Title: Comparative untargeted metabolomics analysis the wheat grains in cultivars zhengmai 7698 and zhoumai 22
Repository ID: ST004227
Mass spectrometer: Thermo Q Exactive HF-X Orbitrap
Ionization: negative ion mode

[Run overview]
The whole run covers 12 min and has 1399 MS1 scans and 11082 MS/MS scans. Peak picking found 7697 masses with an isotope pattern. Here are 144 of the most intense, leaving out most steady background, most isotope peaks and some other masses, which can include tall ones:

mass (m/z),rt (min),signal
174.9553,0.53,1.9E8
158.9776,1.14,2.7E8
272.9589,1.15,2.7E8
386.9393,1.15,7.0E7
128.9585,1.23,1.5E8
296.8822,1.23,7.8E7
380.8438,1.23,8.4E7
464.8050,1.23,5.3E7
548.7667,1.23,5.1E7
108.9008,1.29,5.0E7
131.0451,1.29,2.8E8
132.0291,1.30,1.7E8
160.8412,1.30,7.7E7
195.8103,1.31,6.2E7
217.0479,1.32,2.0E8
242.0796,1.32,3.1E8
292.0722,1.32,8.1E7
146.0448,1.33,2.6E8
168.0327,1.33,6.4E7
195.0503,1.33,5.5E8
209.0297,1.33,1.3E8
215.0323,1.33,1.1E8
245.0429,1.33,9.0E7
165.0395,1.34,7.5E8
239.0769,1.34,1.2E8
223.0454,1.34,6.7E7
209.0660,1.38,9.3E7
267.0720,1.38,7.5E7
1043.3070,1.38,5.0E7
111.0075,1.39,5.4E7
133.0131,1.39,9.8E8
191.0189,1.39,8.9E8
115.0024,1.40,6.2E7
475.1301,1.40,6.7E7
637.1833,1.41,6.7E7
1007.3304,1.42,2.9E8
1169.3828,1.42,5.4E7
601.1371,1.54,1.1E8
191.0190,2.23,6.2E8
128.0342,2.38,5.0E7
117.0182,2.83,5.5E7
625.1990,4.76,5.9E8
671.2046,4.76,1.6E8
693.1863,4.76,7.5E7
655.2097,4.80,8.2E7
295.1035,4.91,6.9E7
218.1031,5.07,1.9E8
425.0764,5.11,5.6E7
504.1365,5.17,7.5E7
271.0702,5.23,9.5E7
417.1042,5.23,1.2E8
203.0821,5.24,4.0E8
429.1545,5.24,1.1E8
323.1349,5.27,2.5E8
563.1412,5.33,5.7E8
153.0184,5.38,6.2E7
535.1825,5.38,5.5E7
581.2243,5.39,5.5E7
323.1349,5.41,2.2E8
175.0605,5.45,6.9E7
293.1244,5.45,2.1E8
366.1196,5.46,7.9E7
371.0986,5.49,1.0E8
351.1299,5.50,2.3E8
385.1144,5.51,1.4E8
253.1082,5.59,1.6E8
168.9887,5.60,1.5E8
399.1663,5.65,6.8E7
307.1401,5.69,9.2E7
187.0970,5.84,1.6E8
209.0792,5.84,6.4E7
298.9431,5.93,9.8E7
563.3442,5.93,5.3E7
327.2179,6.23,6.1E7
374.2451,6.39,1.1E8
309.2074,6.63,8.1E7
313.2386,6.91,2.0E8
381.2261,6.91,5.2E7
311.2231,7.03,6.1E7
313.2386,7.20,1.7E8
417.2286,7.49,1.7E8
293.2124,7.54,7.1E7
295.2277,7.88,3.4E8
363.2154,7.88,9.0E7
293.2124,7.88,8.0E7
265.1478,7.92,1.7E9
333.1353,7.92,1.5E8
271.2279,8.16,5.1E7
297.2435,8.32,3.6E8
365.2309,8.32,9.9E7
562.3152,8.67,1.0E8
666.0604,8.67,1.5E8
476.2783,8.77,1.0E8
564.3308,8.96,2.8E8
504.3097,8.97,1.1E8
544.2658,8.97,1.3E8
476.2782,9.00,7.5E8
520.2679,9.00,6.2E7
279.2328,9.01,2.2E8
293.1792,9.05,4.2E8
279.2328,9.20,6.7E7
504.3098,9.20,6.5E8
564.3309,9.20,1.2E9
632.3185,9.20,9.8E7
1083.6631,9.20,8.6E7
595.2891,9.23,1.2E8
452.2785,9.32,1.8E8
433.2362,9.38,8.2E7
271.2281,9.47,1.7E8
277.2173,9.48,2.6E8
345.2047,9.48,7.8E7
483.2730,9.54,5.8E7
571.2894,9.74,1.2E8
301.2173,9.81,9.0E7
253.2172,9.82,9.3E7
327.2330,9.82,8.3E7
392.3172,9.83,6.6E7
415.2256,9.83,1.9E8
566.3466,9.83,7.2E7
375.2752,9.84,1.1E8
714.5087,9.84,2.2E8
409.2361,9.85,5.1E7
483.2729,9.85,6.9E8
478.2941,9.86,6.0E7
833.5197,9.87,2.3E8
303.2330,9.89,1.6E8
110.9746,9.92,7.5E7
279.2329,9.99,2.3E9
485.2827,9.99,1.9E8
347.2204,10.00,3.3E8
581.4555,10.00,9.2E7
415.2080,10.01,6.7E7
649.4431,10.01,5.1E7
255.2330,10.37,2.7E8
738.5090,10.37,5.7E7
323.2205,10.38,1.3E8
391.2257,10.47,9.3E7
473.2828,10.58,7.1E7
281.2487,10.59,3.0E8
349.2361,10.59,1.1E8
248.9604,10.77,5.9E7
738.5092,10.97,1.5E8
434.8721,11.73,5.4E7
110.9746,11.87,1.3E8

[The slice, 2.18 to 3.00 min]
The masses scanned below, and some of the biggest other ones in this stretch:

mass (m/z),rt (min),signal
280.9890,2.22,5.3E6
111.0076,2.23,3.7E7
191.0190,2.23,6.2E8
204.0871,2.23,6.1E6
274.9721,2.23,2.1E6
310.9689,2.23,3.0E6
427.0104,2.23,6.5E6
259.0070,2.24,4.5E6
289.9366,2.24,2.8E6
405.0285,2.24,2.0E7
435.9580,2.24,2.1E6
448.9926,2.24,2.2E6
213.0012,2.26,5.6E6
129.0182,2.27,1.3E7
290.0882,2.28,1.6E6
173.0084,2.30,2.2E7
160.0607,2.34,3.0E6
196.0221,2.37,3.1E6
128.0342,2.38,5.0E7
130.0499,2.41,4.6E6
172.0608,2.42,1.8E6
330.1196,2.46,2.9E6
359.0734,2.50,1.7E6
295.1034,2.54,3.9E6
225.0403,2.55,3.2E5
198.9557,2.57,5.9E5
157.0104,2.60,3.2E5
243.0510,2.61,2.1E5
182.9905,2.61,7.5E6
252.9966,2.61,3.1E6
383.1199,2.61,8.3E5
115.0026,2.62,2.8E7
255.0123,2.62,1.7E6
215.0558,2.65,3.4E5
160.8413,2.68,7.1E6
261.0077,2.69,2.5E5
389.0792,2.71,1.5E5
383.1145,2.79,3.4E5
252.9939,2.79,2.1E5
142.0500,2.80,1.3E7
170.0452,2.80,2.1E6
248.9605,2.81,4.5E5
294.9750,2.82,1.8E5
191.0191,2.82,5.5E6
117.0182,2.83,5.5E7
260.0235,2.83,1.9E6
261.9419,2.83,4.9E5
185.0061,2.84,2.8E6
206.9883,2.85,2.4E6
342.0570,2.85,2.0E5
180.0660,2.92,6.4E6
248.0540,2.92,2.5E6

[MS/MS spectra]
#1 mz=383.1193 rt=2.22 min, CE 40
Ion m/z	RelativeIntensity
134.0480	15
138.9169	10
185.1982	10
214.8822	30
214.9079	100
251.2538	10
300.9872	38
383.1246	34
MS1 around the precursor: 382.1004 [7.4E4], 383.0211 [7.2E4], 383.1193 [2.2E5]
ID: Tentative composition C14H23O12-. This ion alone may not settle the call. Some main peaks are unassigned, so the spectrum may be mixed.

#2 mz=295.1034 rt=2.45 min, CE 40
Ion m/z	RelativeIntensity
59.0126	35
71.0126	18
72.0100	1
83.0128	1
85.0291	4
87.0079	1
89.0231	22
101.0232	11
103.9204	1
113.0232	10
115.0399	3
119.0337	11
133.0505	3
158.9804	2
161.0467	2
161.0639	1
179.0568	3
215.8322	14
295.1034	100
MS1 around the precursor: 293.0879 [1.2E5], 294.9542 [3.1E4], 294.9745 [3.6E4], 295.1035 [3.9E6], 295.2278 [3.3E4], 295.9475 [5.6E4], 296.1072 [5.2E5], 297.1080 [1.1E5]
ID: Ion C11H19O9-, likely [M-H]- of C11H20O9; structure open. Confidence 0.98.
Peak formulas, by exact mass: 59.0126 C2H3O2-; 71.0126 C3H3O2-; 83.0128 C4H3O2-; 85.0291 C4H5O2-; 89.0231 C3H5O3-; 101.0232 C4H5O3-; 113.0232 C5H5O3-; 115.0399 C5H7O3-; 119.0337 C4H7O4-; 133.0505 C5H9O4-; 295.1034 precursor

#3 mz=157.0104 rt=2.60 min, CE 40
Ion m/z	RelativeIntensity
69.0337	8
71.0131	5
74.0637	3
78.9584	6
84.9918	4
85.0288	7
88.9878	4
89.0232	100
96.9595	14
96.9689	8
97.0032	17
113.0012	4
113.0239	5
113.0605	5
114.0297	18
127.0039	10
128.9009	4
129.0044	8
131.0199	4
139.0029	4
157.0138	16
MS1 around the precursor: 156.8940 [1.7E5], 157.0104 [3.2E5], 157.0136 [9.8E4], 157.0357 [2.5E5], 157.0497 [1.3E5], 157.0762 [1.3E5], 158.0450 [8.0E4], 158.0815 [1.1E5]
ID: No confident match or formula. The spectrum may be mixed.

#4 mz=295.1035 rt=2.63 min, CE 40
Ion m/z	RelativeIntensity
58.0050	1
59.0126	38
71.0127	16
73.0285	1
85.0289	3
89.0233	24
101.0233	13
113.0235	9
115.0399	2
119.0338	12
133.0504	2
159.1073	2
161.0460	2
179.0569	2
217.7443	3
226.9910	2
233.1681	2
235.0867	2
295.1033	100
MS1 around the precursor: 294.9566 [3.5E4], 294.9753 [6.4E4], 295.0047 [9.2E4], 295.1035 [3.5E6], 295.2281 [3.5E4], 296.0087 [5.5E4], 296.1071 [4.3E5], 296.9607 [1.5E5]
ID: Ion C11H19O9-, likely [M-H]- of C11H20O9; structure open. Confidence 0.99.
Peak formulas, by exact mass: 59.0126 C2H3O2-; 71.0127 C3H3O2-; 85.0289 C4H5O2-; 89.0233 C3H5O3-; 101.0233 C4H5O3-; 113.0235 C5H5O3-; 115.0399 C5H7O3-; 119.0338 C4H7O4-; 133.0504 C5H9O4-; 295.1033 precursor

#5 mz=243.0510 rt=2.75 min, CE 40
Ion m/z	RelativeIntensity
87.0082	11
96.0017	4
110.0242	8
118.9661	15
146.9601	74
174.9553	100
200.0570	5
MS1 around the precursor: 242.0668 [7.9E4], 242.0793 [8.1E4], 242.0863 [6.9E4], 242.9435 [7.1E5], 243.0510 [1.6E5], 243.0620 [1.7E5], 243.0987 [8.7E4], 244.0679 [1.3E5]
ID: Reads as inorganic or metal-containing ion. Confidence 0.80. The spectrum may be mixed.

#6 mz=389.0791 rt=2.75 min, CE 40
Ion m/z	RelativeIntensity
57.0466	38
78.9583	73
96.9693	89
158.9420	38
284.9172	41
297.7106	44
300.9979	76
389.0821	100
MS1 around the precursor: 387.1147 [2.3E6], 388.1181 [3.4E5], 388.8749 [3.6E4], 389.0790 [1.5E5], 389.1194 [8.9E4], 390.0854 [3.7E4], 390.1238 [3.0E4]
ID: Reads as inorganic or metal-containing ion. Confidence 0.80.

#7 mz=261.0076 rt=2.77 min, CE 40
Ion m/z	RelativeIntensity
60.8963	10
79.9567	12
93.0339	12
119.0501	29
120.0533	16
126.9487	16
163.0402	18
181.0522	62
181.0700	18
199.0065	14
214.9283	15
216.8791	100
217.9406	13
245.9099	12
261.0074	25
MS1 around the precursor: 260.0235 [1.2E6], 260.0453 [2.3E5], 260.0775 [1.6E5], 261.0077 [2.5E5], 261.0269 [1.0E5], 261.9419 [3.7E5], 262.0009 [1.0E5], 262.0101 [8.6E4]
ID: Reads as inorganic or metal-containing ion. A better scan would help confirm this. Confidence 0.78. The spectrum may be mixed.

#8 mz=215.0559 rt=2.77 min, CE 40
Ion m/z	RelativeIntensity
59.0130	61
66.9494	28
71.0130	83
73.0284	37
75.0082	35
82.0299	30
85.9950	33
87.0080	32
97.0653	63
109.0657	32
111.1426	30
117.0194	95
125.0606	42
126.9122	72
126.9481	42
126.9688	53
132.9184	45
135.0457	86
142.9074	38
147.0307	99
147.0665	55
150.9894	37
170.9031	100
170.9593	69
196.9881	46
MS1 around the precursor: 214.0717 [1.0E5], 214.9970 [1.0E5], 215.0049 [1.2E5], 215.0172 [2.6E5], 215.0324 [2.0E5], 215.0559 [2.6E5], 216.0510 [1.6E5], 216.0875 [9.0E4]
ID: Tentative composition C9H11O6-. The spectrum may be mixed.

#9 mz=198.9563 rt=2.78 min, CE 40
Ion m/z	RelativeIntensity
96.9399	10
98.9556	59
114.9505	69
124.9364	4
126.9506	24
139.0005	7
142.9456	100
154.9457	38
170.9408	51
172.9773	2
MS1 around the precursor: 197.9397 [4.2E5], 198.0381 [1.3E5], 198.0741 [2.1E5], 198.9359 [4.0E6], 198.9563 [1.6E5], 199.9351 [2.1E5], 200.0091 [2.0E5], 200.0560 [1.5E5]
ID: Reads as inorganic or metal-containing ion. Confidence 0.80. The spectrum may be mixed.

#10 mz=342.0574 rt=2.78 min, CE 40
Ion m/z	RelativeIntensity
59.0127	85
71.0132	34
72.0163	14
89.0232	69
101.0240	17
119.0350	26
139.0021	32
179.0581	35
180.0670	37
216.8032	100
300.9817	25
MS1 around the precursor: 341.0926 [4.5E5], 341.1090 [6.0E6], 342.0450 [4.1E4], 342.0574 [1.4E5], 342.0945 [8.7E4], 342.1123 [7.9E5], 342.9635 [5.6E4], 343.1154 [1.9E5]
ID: Unknown. The spectrum may be mixed.

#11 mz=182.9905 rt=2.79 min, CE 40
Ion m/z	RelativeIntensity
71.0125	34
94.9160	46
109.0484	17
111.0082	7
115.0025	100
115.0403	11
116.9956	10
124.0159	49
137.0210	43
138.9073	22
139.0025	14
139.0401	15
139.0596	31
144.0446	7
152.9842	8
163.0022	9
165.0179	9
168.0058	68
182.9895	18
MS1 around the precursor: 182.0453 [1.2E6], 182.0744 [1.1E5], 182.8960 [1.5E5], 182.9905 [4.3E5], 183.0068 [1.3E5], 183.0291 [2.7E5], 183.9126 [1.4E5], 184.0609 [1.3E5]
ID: Not annotated. The spectrum may be mixed.

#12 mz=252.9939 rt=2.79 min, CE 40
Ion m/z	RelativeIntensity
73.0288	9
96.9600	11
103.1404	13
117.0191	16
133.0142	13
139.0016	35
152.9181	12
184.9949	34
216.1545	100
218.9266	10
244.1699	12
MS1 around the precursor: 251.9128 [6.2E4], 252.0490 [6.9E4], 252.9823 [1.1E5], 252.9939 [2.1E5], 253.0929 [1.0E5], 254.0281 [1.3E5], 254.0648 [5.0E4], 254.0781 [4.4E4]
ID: Unassigned. The spectrum may be mixed.

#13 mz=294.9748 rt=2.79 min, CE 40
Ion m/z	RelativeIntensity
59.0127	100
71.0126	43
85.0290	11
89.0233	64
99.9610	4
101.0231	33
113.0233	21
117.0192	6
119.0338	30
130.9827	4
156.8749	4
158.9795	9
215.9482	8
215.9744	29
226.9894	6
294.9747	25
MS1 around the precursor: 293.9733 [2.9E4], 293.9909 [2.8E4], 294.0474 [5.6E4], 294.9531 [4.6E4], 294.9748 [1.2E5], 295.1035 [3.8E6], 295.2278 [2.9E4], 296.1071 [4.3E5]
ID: No confident match or formula. The spectrum may be mixed.

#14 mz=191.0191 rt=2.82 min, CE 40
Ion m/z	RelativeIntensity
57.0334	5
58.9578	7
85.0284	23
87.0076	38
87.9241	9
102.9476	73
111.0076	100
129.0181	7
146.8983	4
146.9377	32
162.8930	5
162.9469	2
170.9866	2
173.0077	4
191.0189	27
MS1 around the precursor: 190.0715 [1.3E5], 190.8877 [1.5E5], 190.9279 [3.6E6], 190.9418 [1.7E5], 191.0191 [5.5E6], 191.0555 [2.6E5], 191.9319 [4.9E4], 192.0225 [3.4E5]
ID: [M-H]-, C6H8O7, C(C(=O)O)C(O)(CC(=O)O)C(=O)O, Citric acid [level 2]. (Organic acids and derivatives / Carboxylic acids and derivatives).
Peak formulas, by exact mass: 57.0334 C3H5O-; 85.0284 C4H5O2-; 87.0076 C3H3O3-; 111.0076 C5H3O3- loss of CH4O4; 129.0181 C5H5O4- loss of CH2O3; 173.0077 C6H5O6- loss of H2O; 191.0189 precursor

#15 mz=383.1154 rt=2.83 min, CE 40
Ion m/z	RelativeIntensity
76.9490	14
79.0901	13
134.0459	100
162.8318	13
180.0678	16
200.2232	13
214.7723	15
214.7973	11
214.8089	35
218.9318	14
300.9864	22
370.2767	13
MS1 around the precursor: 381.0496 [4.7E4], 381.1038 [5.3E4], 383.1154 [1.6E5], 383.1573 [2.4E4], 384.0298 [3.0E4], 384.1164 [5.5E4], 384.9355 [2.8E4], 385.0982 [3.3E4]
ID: Tentative composition C14H19N6O5S-. A better scan would help confirm this. Some main peaks are unassigned, so the spectrum may be mixed.

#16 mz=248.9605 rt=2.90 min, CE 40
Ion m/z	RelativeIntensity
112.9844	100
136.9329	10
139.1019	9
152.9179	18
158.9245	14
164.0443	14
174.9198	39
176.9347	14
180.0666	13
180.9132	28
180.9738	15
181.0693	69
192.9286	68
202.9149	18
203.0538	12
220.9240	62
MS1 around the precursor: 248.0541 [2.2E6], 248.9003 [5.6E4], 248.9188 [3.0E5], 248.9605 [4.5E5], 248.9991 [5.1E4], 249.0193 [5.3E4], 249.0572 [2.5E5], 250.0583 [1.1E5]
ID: Reads as inorganic or metal-containing ion. Confidence 0.80. The spectrum may be mixed.

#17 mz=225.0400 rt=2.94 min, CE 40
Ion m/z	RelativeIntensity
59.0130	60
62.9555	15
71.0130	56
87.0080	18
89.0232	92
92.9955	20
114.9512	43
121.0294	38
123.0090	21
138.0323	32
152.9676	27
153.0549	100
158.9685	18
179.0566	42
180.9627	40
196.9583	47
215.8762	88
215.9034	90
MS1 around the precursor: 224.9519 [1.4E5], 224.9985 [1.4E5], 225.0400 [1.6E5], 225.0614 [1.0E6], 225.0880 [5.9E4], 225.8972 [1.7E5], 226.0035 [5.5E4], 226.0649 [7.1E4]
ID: Unassigned. The spectrum may be mixed.

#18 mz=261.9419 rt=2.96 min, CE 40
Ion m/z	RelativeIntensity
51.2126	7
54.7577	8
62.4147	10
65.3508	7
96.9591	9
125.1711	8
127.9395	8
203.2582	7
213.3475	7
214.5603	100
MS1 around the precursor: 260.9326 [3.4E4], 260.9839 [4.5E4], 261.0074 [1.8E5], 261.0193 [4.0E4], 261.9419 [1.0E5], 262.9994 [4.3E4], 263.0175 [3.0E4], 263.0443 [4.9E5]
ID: Reads as inorganic or metal-containing ion. A better scan would help confirm this. Confidence 0.78.

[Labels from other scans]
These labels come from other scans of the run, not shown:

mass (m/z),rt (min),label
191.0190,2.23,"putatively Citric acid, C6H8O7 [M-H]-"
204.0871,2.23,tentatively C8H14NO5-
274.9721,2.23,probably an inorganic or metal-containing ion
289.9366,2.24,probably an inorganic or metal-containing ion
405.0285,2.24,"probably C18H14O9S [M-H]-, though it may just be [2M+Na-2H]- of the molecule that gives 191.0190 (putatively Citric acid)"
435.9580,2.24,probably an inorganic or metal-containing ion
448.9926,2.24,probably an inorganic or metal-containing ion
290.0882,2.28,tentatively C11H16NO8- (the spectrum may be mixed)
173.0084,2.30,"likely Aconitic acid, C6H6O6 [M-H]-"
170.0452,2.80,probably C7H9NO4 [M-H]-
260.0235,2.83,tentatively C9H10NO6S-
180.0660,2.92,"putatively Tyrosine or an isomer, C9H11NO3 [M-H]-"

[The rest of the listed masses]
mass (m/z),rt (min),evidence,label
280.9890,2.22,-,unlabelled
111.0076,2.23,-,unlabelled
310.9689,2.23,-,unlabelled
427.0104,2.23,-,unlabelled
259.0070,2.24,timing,probably [M-H+HCOONa]- of the molecule that gives 191.0190 (putatively Citric acid)
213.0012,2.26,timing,probably [M+Na-2H]- of the molecule that gives 191.0190 (putatively Citric acid)
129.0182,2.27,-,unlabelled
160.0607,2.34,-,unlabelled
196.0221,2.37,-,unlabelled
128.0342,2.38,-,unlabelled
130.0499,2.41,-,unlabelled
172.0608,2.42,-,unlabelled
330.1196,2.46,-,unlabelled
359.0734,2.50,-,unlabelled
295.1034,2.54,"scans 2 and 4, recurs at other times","probably C11H20O9 [M-H]- (perhaps background, or a peak's tail)"
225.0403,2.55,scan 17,unlabelled
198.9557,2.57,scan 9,probably an inorganic or metal-containing ion
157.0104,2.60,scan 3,unlabelled
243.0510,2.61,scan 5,probably an inorganic or metal-containing ion
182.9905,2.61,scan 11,unlabelled
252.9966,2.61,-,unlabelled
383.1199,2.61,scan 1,tentatively C14H23O12- (the spectrum may be mixed)
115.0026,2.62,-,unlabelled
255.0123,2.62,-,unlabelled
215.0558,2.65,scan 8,tentatively C9H11O6- (the spectrum may be mixed)
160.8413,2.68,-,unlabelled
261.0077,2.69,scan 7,probably an inorganic or metal-containing ion
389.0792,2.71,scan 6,probably an inorganic or metal-containing ion
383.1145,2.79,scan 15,tentatively C14H19N6O5S- (the spectrum may be mixed)
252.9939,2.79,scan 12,unlabelled
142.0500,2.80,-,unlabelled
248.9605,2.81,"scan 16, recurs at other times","probably an inorganic or metal-containing ion (perhaps background, or a peak's tail)"
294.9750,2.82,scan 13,unlabelled
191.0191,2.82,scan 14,"putatively Citric acid, C6H8O7 [M-H]-"
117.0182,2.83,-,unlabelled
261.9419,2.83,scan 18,probably an inorganic or metal-containing ion
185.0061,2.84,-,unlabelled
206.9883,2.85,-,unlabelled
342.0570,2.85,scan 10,unlabelled
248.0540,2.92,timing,probably [M-H+HCOONa]- of the molecule that gives 180.0660 (putatively Tyrosine or an isomer)

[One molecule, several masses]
- At 2.23 min, 3 masses probably come from one molecule, putatively Citric acid (C6H8O7): 191.0190 [M-H]-, 213.0012 [M+Na-2H]- and 259.0070 [M-H+HCOONa]-.
- At 2.92 min, 2 masses probably come from one molecule, putatively Tyrosine or an isomer (C9H11NO3): 180.0660 [M-H]- and 248.0540 [M-H+HCOONa]-.